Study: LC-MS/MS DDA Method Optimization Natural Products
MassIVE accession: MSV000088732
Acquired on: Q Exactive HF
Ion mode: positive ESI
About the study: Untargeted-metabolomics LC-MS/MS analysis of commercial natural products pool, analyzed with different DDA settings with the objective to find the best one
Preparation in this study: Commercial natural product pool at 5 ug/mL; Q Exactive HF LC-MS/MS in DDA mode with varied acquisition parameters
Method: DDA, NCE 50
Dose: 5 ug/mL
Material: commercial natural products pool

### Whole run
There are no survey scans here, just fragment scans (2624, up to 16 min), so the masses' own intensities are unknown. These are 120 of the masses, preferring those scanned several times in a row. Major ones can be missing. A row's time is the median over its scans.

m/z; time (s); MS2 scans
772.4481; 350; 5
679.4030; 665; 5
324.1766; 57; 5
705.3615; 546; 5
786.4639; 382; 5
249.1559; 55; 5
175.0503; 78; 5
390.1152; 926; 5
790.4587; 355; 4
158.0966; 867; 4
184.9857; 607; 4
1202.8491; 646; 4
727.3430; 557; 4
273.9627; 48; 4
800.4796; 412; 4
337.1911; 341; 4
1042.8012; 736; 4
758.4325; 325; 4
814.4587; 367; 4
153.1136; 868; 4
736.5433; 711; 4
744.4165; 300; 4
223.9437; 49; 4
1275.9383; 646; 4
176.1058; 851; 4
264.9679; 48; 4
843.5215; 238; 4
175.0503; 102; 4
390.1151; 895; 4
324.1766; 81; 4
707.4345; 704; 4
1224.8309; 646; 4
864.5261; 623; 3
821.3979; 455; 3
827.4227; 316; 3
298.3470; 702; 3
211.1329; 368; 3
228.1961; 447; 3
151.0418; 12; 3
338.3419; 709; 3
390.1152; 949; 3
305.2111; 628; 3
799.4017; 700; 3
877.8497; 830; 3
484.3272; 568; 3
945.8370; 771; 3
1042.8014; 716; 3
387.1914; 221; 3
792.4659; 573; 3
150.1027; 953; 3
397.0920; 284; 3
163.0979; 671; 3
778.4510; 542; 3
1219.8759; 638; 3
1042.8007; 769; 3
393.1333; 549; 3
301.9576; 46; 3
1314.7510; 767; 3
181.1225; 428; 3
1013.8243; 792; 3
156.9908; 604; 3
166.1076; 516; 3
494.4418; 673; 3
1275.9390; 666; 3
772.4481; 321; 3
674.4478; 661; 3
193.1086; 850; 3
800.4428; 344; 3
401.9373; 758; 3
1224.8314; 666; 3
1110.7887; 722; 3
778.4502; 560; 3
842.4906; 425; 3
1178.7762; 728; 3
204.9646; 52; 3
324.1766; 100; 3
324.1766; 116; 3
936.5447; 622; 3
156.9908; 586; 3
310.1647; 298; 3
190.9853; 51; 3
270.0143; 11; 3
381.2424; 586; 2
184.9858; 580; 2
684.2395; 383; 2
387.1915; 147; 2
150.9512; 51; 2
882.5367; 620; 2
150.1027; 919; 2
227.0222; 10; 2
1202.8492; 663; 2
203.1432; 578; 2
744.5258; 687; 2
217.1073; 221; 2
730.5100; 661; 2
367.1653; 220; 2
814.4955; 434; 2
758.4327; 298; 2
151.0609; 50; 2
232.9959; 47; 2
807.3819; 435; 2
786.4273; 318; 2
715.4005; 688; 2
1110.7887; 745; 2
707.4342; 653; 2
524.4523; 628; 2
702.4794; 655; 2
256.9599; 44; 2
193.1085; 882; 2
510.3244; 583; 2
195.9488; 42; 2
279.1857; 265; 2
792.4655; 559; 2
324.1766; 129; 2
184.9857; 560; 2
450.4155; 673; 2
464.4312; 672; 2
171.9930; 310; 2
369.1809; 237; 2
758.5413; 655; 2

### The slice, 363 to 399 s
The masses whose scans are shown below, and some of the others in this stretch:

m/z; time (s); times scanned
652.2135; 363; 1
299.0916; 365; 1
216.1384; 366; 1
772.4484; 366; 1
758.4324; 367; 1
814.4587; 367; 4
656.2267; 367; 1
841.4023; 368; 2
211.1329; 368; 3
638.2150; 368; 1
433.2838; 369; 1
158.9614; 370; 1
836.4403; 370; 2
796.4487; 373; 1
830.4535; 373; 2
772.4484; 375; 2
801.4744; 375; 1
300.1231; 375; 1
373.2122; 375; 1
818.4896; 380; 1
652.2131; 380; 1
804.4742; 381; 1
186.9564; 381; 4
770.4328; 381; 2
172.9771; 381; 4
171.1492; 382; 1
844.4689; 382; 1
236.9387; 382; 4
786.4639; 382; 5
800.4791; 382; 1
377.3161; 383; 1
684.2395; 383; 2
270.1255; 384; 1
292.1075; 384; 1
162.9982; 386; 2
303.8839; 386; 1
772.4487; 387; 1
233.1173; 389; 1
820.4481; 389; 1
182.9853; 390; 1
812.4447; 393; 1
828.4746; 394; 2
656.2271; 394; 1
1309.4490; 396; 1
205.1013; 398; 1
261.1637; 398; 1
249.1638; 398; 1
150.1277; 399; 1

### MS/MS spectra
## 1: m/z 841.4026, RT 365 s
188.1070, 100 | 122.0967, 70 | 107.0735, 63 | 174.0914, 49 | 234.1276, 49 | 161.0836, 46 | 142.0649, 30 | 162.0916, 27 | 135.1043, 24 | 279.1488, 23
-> Likely formula C46H56N4O11 ([M+H]+, ion C46H57N4O11+). This scan alone may not settle the call.
Peak assignments:
- 279.1488 C18H19N2O+
- 234.1276 C17H16N+
- 188.1070 C12H14NO+
- 174.0914 C11H12NO+
- 162.0916 C10H12NO+
- 161.0836 C10H11NO+•
- 142.0649 C10H8N+
- 135.1043 C9H13N+•
- 122.0967 C8H12N+
- 107.0735 C7H9N+•
Chance of each structure for C46H56N4O11 [M+H]+:
- CCC(=O)C(O)C1CN(C=O)CCc2c([nH]c3ccccc23)C(C(=O)OC)(c2cc3c(cc2OC)N(C)C2C(O)(C(=O)OC)C(OC(C)=O)C4(CC)C=CCN5CCC32C54)C1: 10%
- CCC1(O)CC2CC(C(=O)OC)(c3cc4c(cc3OC)N(C=O)C3C(O)(C(=O)OC)C(OC(C)=O)C5(CC)C=CCN6CCC43C65)c3[nH]c4ccccc4c3CC[N+]([O-])(C2)C1: 4%
- CCC1(O)CN2CCc3c([nH]c4ccccc34)C(C(=O)OC)(c3cc4c(cc3OC)N(C)C3C(O)(C(=O)OC)C(OC(C)=O)C5(CC)C=CCN6CCC43C65)CC(C2=O)C1O: 3%
- not listed: 83%

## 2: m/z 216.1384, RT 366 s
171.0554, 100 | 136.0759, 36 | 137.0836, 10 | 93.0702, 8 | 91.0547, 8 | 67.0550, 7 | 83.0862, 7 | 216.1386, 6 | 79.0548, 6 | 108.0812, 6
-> Best ion formula, uncertain: C14H18NO+. Some main peaks are unassigned, so the spectrum may be mixed.

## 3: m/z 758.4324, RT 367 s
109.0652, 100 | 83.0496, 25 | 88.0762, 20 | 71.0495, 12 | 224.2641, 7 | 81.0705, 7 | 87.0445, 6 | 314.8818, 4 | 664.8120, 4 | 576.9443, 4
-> Likely formula C38H63NO14 ([M+H]+, ion C38H64NO14+).
Peak assignments:
- 109.0652 C7H9O+
- 88.0762 C4H10NO+
- 87.0445 C4H7O2+
- 83.0496 C5H7O+
- 81.0705 C6H9+
- 71.0495 C4H7O+
Chance of each structure for C38H63NO14 [M+H]+:
- Leucomycin A7, CCC(=O)OC1C(C)OC(OC2C(C)OC(OC3C(CC=O)CC(C)C(O)C=CC=CCC(C)OC(=O)CC(O)C3OC)C(O)C2N(C)C)CC1(C)O: 19%
- CCC(=O)OC1CC(=O)OC(C)CC=CC=CC(O)C(C)CC(CC=O)C(OC2OC(C)C(OC3CC(C)(O)C(O)C(C)O3)C(N(C)C)C2O)C1OC: 5%
- not listed: 76%

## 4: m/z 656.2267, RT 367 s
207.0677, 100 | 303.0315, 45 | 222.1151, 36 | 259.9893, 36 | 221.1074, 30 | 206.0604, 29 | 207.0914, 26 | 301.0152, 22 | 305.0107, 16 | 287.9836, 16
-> Unknown.

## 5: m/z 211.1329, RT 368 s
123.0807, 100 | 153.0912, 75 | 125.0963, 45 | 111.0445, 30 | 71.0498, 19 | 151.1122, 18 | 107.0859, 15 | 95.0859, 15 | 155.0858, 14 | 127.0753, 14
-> Composition C12H19O3+; not identified further.
Peak assignments:
- 153.0912 C9H13O2+ loss of C3H6O
- 151.1122 C10H15O+ loss of C2H4O2
- 127.0753 C7H11O2+ loss of C5H8O
- 125.0963 C8H13O+ loss of C4H6O2
- 123.0807 C8H11O+ loss of C4H8O2
- 111.0445 C6H7O2+
- 107.0859 C8H11+
- 95.0859 C7H11+
- 71.0498 C4H7O+

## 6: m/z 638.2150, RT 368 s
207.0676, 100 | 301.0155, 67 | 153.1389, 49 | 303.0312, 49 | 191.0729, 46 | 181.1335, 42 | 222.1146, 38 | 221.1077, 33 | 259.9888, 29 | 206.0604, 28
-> Fragments with one fitting formula: 153.1389 C9H17N2+.

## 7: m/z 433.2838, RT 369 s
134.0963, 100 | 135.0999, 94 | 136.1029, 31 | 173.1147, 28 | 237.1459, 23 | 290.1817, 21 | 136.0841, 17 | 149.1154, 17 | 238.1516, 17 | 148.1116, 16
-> Fragments with one fitting formula: 134.0963 C9H12N+.

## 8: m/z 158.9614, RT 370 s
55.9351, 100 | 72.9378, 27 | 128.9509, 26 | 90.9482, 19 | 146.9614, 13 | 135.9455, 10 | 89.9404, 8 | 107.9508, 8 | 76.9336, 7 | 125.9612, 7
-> Reads as salt cluster ion.

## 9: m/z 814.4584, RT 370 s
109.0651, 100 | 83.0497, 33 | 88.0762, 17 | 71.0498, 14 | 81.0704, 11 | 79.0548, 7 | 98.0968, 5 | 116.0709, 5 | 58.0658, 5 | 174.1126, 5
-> Likely formula C41H67NO15 ([M+H]+, ion C41H68NO15+).
Peak assignments:
- 174.1126 C8H16NO3+
- 116.0709 C5H10NO2+
- 109.0651 C7H9O+
- 98.0968 C6H12N+
- 88.0762 C4H10NO+
- 83.0497 C5H7O+
- 81.0704 C6H9+
- 79.0548 C6H7+
- 71.0498 C4H7O+
- 58.0658 C3H8N+
Chance of each structure for C41H67NO15 [M+H]+:
- Leucomycin V, 3-acetate 4B-butanoate, CCCC(=O)OC1C(C)OC(OC2C(C)OC(OC3C(CC=O)CC(C)C(O)C=CC=CCC(C)OC(=O)CC(OC(C)=O)C3OC)C(O)C2N(C)C)CC1(C)O: 19%
- midecamycin, CCC(=O)OC1CC(=O)OC(C)CC=CC=CC(O)C(C)CC(CC=O)C(OC2OC(C)C(OC3CC(C)(O)C(OC(=O)CC)C(C)O3)C(N(C)C)C2O)C1OC: 13%
- CCCC(=O)OC1C(C)OC(OC2C(C)OC(OC3C(CC=O)CC(C)C(OC(C)=O)C=CC=CCC(C)OC(=O)CC(O)C3OC)C(O)C2N(C)C)CC1(C)O: 7%
- COC1C(OC(C)=O)CC(=O)OC(C)CC=CC=CC(O)C(C)CC(CC=O)C1OC1OC(C)C(OC2CC(C)(O)C(OC(=O)C(C)C)C(C)O2)C(N(C)C)C1O (in silico): 7%
- CCCC(=O)OC1(C)CC(OC2C(C)OC(OC3C(CC=O)CC(C)C(O)C=CC=CCC(C)OC(=O)CC(OC(C)=O)C3OC)C(O)C2N(C)C)OC(C)C1O: 6%
- not listed: 48%

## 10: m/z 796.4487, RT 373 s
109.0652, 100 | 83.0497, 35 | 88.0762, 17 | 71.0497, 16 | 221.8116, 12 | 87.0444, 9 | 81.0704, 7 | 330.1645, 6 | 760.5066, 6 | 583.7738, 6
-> Likely formula C41H65NO14 ([M+H]+, ion C41H66NO14+). Class: Carboxylic acids and derivatives.
Peak assignments:
- 109.0652 C7H9O+
- 88.0762 C4H10NO+
- 87.0444 C4H7O2+
- 83.0497 C5H7O+
- 81.0704 C6H9+
- 71.0497 C4H7O+
Chance of each structure:
- CCCC(=O)OC1C(C)OC(OC2C(C)OC(OC3C(CC=O)CC(C)=CC=CC=CCC(C)OC(=O)CC(OC(C)=O)C3OC)C(O)C2N(C)C)CC1(C)O as [M+H]+ (in silico): 7%
- Leucomycin V, 3-acetate 4B-butanoate, CCCC(=O)OC1C(C)OC(OC2C(C)OC(OC3C(CC=O)CC(C)C(O)C=CC=CCC(C)OC(=O)CC(OC(C)=O)C3OC)C(O)C2N(C)C)CC1(C)O as [M+H-H2O]+: 4%
- midecamycin, CCC(=O)OC1CC(=O)OC(C)CC=CC=CC(O)C(C)CC(CC=O)C(OC2OC(C)C(OC3CC(C)(O)C(OC(=O)CC)C(C)O3)C(N(C)C)C2O)C1OC as [M+H-H2O]+: 4%
- not listed: 85%

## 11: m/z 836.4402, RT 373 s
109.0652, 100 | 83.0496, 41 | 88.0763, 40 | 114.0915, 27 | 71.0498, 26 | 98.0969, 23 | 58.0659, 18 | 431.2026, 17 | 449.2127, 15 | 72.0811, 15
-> Elutes with scan 9, and together they fit one molecule, C41H67NO15, as [M+H]+ there and [M+Na]+ here. So this ion is probably C41H67NNaO15+.
Peak assignments:
- 449.2127 C31H29O3+
- 431.2026 C31H27O2+
- 114.0915 C6H12NO+
- 109.0652 C7H9O+
- 98.0969 C6H12N+
- 88.0763 C4H10NO+
- 83.0496 C5H7O+
- 72.0811 C4H10N+
- 71.0498 C4H7O+
- 58.0659 C3H8N+
Chance of each structure for C41H67NO15 [M+Na]+:
- Leucomycin V, 3-acetate 4B-butanoate, CCCC(=O)OC1C(C)OC(OC2C(C)OC(OC3C(CC=O)CC(C)C(O)C=CC=CCC(C)OC(=O)CC(OC(C)=O)C3OC)C(O)C2N(C)C)CC1(C)O: 20%
- CCCC(=O)OC1C(C)OC(OC2C(C)OC(OC3C(CC=O)CC(C)C(OC(C)=O)C=CC=CCC(C)OC(=O)CC(O)C3OC)C(O)C2N(C)C)CC1(C)O: 8%
- midecamycin, CCC(=O)OC1CC(=O)OC(C)CC=CC=CC(O)C(C)CC(CC=O)C(OC2OC(C)C(OC3CC(C)(O)C(OC(=O)CC)C(C)O3)C(N(C)C)C2O)C1OC: 7%
- not listed: 65%

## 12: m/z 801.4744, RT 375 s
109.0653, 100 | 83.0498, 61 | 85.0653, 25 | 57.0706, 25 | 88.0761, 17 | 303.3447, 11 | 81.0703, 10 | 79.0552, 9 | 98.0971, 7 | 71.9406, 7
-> [M+NH4]+ of C40H65NO14: Niddamycin B, COC1C(O)CC(=O)OC(C)CC=CC=CC(=O)C(C)CC(CC=O)C1OC1OC(C)C(OC2CC(C)(O)C(OC(=O)CC(C)C)C(C)O2)C(N(C)C)C1O, or an isomer much like it.
Peak assignments:
- 109.0653 C7H9O+
- 98.0971 C6H12N+
- 88.0761 C4H10NO+
- 85.0653 C5H9O+
- 83.0498 C5H7O+
- 81.0703 C6H9+
- 79.0552 C6H7+
- 57.0706 C4H9+
Chance of each structure for C40H65NO14 [M+NH4]+:
- Niddamycin B, COC1C(O)CC(=O)OC(C)CC=CC=CC(=O)C(C)CC(CC=O)C1OC1OC(C)C(OC2CC(C)(O)C(OC(=O)CC(C)C)C(C)O2)C(N(C)C)C1O: 28%
- not listed: 72%

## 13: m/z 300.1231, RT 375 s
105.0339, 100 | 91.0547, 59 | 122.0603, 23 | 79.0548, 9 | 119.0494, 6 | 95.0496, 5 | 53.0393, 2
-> [M+H]+ of C17H17NO4; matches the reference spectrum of c1ccc(C(=O)NC(c2ccccc2)C(O)C(=O)OC)cc1.
Peak assignments:
- 122.0603 C7H8NO+ (piece *NC(=O)c1ccccc1)
- 119.0494 C8H7O+
- 105.0339 C7H5O+ benzoyl
- 95.0496 C6H7O+
- 91.0547 C7H7+ benzyl/tropylium
- 79.0548 C6H7+ (piece *c1ccccc1)
- 53.0393 C4H5+

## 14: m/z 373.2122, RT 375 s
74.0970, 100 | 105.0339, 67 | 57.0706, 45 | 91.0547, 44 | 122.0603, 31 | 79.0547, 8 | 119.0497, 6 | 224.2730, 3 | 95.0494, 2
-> Best ion formula, uncertain: C21H29N2O4+.
Peak assignments:
- 122.0603 C7H8NO+
- 119.0497 C8H7O+
- 105.0339 C7H5O+
- 91.0547 C7H7+
- 79.0547 C6H7+
- 74.0970 C4H12N+
- 57.0706 C4H9+

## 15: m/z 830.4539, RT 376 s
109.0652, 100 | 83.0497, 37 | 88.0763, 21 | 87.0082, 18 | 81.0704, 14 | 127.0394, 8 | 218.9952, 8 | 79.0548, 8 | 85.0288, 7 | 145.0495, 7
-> Composition C41H68NO16+; not identified further.
Peak assignments:
- 145.0495 C6H9O4+
- 127.0394 C6H7O3+
- 109.0652 C7H9O+
- 88.0763 C4H10NO+
- 87.0082 C3H3O3+
- 85.0288 C4H5O2+
- 83.0497 C5H7O+
- 81.0704 C6H9+
- 79.0548 C6H7+

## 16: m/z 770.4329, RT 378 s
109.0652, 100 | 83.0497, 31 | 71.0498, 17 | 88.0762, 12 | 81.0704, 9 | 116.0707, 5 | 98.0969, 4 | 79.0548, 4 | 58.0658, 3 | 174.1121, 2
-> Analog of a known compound (COC1C(O)CC(=O)OC(C)C=CC=CCC(=O)C(C)CC(CC=O)C1OC1OC(C)C(OC2CC(C)(O)C(OC(=O)CC(C)C)C(C)O2)C(N(C)C)C1O); mass difference -14.0157, -CH2. Ion C39H64NO14+, neutral C39H63NO14. Suggests one CH2 fewer (demethylated form or lower homolog). Treat the relationship as a lead only.
Peak assignments:
- 174.1121 C8H16NO3+
- 116.0707 C5H10NO2+
- 109.0652 C7H9O+
- 98.0969 C6H12N+
- 88.0762 C4H10NO+
- 83.0497 C5H7O+
- 81.0704 C6H9+
- 79.0548 C6H7+
- 71.0498 C4H7O+
- 58.0658 C3H8N+

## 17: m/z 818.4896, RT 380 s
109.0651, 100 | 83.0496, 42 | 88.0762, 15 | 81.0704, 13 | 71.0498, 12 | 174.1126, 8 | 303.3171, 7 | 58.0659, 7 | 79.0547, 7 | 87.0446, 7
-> Composition C41H72NO15+; not identified further.
Peak assignments:
- 174.1126 C8H16NO3+
- 109.0651 C7H9O+
- 88.0762 C4H10NO+
- 87.0446 C4H7O2+
- 83.0496 C5H7O+
- 81.0704 C6H9+
- 79.0547 C6H7+
- 71.0498 C4H7O+
- 58.0659 C3H8N+

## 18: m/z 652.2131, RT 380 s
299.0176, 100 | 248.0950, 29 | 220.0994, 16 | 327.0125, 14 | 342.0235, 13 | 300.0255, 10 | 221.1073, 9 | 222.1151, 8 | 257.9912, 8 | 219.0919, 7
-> Best ion formula, uncertain: C32H39BrN5O5+.
Peak assignments:
- 342.0235 C16H13BrN3O+
- 300.0255 C15H13BrN2+•
- 299.0176 C15H12BrN2+
- 257.9912 C13H9BrN+
- 248.0950 C16H12N2O+•
- 221.1073 C15H13N2+
- 220.0994 C15H12N2+•
- 219.0919 C15H11N2+

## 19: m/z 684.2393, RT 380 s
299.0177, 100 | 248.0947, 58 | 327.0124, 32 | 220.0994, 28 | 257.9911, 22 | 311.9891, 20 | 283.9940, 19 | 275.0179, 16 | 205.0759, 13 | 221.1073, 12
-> Composition C33H43BrN5O6+; not identified further.
Peak assignments:
- 327.0124 C14H10BrN5+•
- 311.9891 C13H7BrN5+
- 248.0947 C16H12N2O+•
- 221.1073 C15H13N2+
- 220.0994 C15H12N2+•
- 205.0759 C14H9N2+

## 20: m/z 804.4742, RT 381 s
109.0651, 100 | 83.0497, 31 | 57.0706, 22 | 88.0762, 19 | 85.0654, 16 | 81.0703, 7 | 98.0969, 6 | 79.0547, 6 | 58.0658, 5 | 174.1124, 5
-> Composition C40H70NO15+; not identified further.
Peak assignments:
- 174.1124 C8H16NO3+
- 109.0651 C7H9O+
- 98.0969 C6H12N+
- 88.0762 C4H10NO+
- 85.0654 C5H9O+
- 83.0497 C5H7O+
- 81.0703 C6H9+
- 79.0547 C6H7+
- 58.0658 C3H8N+
- 57.0706 C4H9+

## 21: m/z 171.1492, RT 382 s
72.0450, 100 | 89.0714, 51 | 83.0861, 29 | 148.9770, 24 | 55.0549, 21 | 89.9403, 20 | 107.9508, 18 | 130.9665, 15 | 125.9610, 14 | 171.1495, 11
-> Likely formula C9H18N2O ([M+H]+, ion C9H19N2O+).
Peak assignments:
- 171.1495 C9H19N2O+ (precursor)
- 89.0714 C3H9N2O+ loss of C6H10
- 83.0861 C6H11+ loss of C3H8N2O
- 72.0450 C3H6NO+ loss of C6H13N
- 55.0549 C4H7+
Chance of each structure for C9H18N2O [M+H]+:
- 3-Cyclohexyl-1,1-dimethylurea, CN(C)C(=O)NC1CCCCC1: 48%
- not listed: 52%

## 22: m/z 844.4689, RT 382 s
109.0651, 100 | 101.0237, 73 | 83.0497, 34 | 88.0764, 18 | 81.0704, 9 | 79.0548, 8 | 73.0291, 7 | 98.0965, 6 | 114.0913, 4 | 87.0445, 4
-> Likely formula C42H69NO16 ([M+H]+, ion C42H70NO16+). Class: Carboxylic acids and derivatives.
Peak assignments:
- 114.0913 C6H12NO+
- 109.0651 C7H9O+
- 101.0237 C4H5O3+
- 98.0965 C6H12N+
- 88.0764 C4H10NO+
- 87.0445 C4H7O2+
- 83.0497 C5H7O+
- 81.0704 C6H9+
- 79.0548 C6H7+
- 73.0291 C3H5O2+

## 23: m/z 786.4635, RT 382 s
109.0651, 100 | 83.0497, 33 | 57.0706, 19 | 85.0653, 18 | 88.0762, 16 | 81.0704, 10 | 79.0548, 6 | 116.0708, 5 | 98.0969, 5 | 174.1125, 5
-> C40H67NO14, [M+H]+: Turimycin H-5 or an isomer (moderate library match). COC1C(O)CC(=O)OC(C)CC=CC=CC(O)C(C)CC(CC=O)C1OC1OC(C)C(OC2CC(C)(O)C(OC(=O)CC(C)C)C(C)O2)C(N(C)C)C1O.
Peak assignments:
- 174.1125 C8H16NO3+
- 116.0708 C5H10NO2+
- 109.0651 C7H9O+
- 98.0969 C6H12N+
- 88.0762 C4H10NO+
- 85.0653 C5H9O+
- 83.0497 C5H7O+
- 81.0704 C6H9+
- 79.0548 C6H7+
- 57.0706 C4H9+

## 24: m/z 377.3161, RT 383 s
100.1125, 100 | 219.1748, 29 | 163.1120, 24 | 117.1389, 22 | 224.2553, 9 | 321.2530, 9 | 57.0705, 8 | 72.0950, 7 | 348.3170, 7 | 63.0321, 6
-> Tentatively CC(C)(C)c1cc(CCC(=O)NCCCCCCN)cc(C(C)(C)C)c1O (C23H40N2O2, [M+H]+). Class: Benzene and substituted derivatives.
Peak assignments:
- 219.1748 C15H23O+
- 163.1120 C11H15O+
- 117.1389 C6H17N2+
- 100.1125 C6H14N+
- 57.0705 C4H9+
Chance of each structure for C23H40N2O2 [M+H]+:
- CC(C)(C)c1cc(CCC(=O)NCCCCCCN)cc(C(C)(C)C)c1O: 67%
- not listed: 33%

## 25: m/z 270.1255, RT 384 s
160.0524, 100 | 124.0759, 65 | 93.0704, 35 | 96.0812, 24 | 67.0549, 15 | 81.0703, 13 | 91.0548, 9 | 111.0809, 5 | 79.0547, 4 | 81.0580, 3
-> Likely formula C14H20ClNO2 ([M+H]+, ion C14H21ClNO2+).
Peak assignments:
- 160.0524 C7H11ClNO+
- 124.0759 C7H10NO+
- 111.0809 C7H11O+
- 96.0812 C6H10N+
- 93.0704 C7H9+
- 91.0548 C7H7+
- 81.0703 C6H9+
- 79.0547 C6H7+
- 67.0549 C5H7+
Chance of each structure for C14H20ClNO2 [M+H]+:
- CC1=C(CCCl)C(=O)NC1C(O)C1C=CCCC1: 34%
- not listed: 66%

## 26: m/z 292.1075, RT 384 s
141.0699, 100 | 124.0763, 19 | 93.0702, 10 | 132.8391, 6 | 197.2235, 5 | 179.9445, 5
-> Appears at about the same time as scan 25, and together they fit one molecule, C14H20ClNO2, as [M+H]+ there and [M+Na]+ here. So this ion is probably C14H20ClNNaO2+.
Peak assignments:
- 141.0699 C11H9+
- 124.0763 C7H10NO+
- 93.0702 C7H9+

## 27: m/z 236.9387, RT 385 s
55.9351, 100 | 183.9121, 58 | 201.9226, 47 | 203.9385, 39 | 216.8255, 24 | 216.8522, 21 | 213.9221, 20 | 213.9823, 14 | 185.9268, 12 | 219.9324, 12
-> Reads as inorganic or metal-containing ion.

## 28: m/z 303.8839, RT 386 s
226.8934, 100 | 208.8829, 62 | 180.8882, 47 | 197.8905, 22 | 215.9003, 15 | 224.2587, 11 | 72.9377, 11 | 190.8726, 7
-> Reads as inorganic or metal-containing ion.

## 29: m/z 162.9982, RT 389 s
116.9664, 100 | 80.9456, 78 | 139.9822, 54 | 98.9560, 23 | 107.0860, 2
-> Reads as inorganic or metal-containing ion.

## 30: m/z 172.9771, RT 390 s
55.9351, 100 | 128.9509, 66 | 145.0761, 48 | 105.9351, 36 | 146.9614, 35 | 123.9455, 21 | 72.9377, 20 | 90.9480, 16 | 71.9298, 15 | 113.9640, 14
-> Reads as inorganic or metal-containing ion.

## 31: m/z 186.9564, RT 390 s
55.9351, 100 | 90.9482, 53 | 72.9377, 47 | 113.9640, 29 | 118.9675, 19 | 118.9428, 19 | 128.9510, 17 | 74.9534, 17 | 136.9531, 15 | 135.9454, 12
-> Reads as inorganic or metal-containing ion.

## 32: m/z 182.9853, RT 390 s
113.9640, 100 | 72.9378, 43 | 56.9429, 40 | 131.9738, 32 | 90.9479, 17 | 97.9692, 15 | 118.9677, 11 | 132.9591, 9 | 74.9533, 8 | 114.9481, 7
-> Reads as inorganic or metal-containing ion.

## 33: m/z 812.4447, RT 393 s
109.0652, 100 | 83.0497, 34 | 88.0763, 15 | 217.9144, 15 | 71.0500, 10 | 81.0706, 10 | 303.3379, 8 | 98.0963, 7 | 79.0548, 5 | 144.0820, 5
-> Tentatively Midecamycin A3, CCC(=O)OC1CC(=O)OC(C)CC=CC=CC(=O)C(C)CC(CC=O)C(OC2OC(C)C(OC3CC(C)(O)C(OC(=O)CC)C(C)O3)C(N(C)C)C2O)C1OC or a related isomer (C41H65NO15, [M+H]+).
Peak assignments:
- 144.0820 C10H10N+
- 109.0652 C7H9O+
- 98.0963 C6H12N+
- 88.0763 C4H10NO+
- 83.0497 C5H7O+
- 81.0706 C6H9+
- 79.0548 C6H7+
- 71.0500 C4H7O+

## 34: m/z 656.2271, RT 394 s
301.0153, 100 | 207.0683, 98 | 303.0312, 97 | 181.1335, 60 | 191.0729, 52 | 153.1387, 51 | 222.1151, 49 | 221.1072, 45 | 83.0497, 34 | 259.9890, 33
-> Fragments with one fitting formula: 153.1387 C9H17N2+, 83.0497 C5H7O+. Tentative formulas, best first: C32H38N3O10S+, score 0.11.

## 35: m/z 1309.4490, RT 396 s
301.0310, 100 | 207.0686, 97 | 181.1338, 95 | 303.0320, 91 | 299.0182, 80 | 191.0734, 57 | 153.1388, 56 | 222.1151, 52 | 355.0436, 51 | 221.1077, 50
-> Fragments with one fitting formula: 153.1388 C9H17N2+.

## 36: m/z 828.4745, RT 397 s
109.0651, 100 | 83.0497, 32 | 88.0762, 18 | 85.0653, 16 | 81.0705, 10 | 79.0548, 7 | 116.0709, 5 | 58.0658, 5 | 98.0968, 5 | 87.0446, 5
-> Level 2: josamycin | C42H69NO15 | [M+H]+ | COC1C(OC(C)=O)CC(=O)OC(C)CC=CC=CC(O)C(C)CC(CC=O)C1OC1OC(C)C(OC2CC(C)(O)C(OC(=O)CC(C)C)C(C)O2)C(N(C)C)C1O.
Peak assignments:
- 116.0709 C5H10NO2+
- 109.0651 C7H9O+
- 98.0968 C6H12N+
- 88.0762 C4H10NO+
- 87.0446 C4H7O2+
- 85.0653 C5H9O+ (piece *C(=O)CC(C)C)
- 83.0497 C5H7O+
- 81.0705 C6H9+
- 79.0548 C6H7+

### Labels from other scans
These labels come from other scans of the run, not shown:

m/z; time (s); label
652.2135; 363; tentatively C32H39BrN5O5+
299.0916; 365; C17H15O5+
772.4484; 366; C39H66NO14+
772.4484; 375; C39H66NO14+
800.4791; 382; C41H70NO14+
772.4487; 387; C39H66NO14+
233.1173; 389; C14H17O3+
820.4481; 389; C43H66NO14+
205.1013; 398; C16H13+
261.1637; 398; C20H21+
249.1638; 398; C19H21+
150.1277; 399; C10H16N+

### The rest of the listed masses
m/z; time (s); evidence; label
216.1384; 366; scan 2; tentatively C14H18NO+ (the spectrum may be mixed)
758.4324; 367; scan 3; probably C38H63NO14 [M+H]+
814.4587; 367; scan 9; probably C41H67NO15 [M+H]+
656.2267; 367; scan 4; unassigned
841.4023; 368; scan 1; probably C46H56N4O11 [M+H]+
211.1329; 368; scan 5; C12H19O3+
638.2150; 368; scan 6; unassigned
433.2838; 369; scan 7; unassigned
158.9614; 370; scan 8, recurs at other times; probably a salt cluster ion (perhaps background, or a peak's tail)
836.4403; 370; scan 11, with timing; probably [M+Na]+ of the molecule that gives 814.4587 (C41H67NO15)
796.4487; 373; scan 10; probably C41H65NO14 [M+H]+
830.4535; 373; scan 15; C41H68NO16+
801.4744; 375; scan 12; Niddamycin B or an isomer, C40H65NO14 [M+NH4]+
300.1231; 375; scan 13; putatively COC(=O)C(O)C(NC(=O)c1ccccc1)c1ccccc1, C17H17NO4 [M+H]+
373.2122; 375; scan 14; tentatively C21H29N2O4+
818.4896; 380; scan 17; C41H72NO15+
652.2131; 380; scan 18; tentatively C32H39BrN5O5+
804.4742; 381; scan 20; C40H70NO15+
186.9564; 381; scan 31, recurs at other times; probably an inorganic or metal-containing ion (perhaps background, or a peak's tail)
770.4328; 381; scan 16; C39H64NO14+
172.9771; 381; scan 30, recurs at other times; probably an inorganic or metal-containing ion (perhaps background, or a peak's tail)
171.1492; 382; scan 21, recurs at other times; probably C9H18N2O [M+H]+ (perhaps background, or a peak's tail)
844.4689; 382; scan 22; probably C42H69NO16 [M+H]+
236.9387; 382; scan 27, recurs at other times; probably an inorganic or metal-containing ion (perhaps background, or a peak's tail)
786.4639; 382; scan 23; tentatively Turimycin H-5 or an isomer, C40H67NO14 [M+H]+
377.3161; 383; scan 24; tentatively CC(C)(C)c1cc(CCC(=O)NCCCCCCN)cc(C(C)(C)C)c1O, C23H40N2O2 [M+H]+, usually a lab contaminant
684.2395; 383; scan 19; C33H43BrN5O6+
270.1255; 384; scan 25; probably C14H20ClNO2 [M+H]+
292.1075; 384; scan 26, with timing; probably [M+Na]+ of the molecule that gives 270.1255 (C14H20ClNO2)
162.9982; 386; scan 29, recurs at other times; probably an inorganic or metal-containing ion (perhaps background, or a peak's tail)
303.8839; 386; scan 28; probably an inorganic or metal-containing ion
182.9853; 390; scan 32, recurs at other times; probably an inorganic or metal-containing ion (perhaps background, or a peak's tail)
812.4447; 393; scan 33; tentatively Midecamycin A3 or an isomer, C41H65NO15 [M+H]+
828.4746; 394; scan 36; putatively josamycin, C42H69NO15 [M+H]+
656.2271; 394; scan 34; unassigned
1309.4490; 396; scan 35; unassigned

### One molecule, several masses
- At 367 s, 2 masses probably come from one molecule, C41H67NO15: 814.4587 [M+H]+ and 836.4403 [M+Na]+.
- At 384 s, 2 masses probably come from one molecule, C14H20ClNO2: 270.1255 [M+H]+ and 292.1075 [M+Na]+.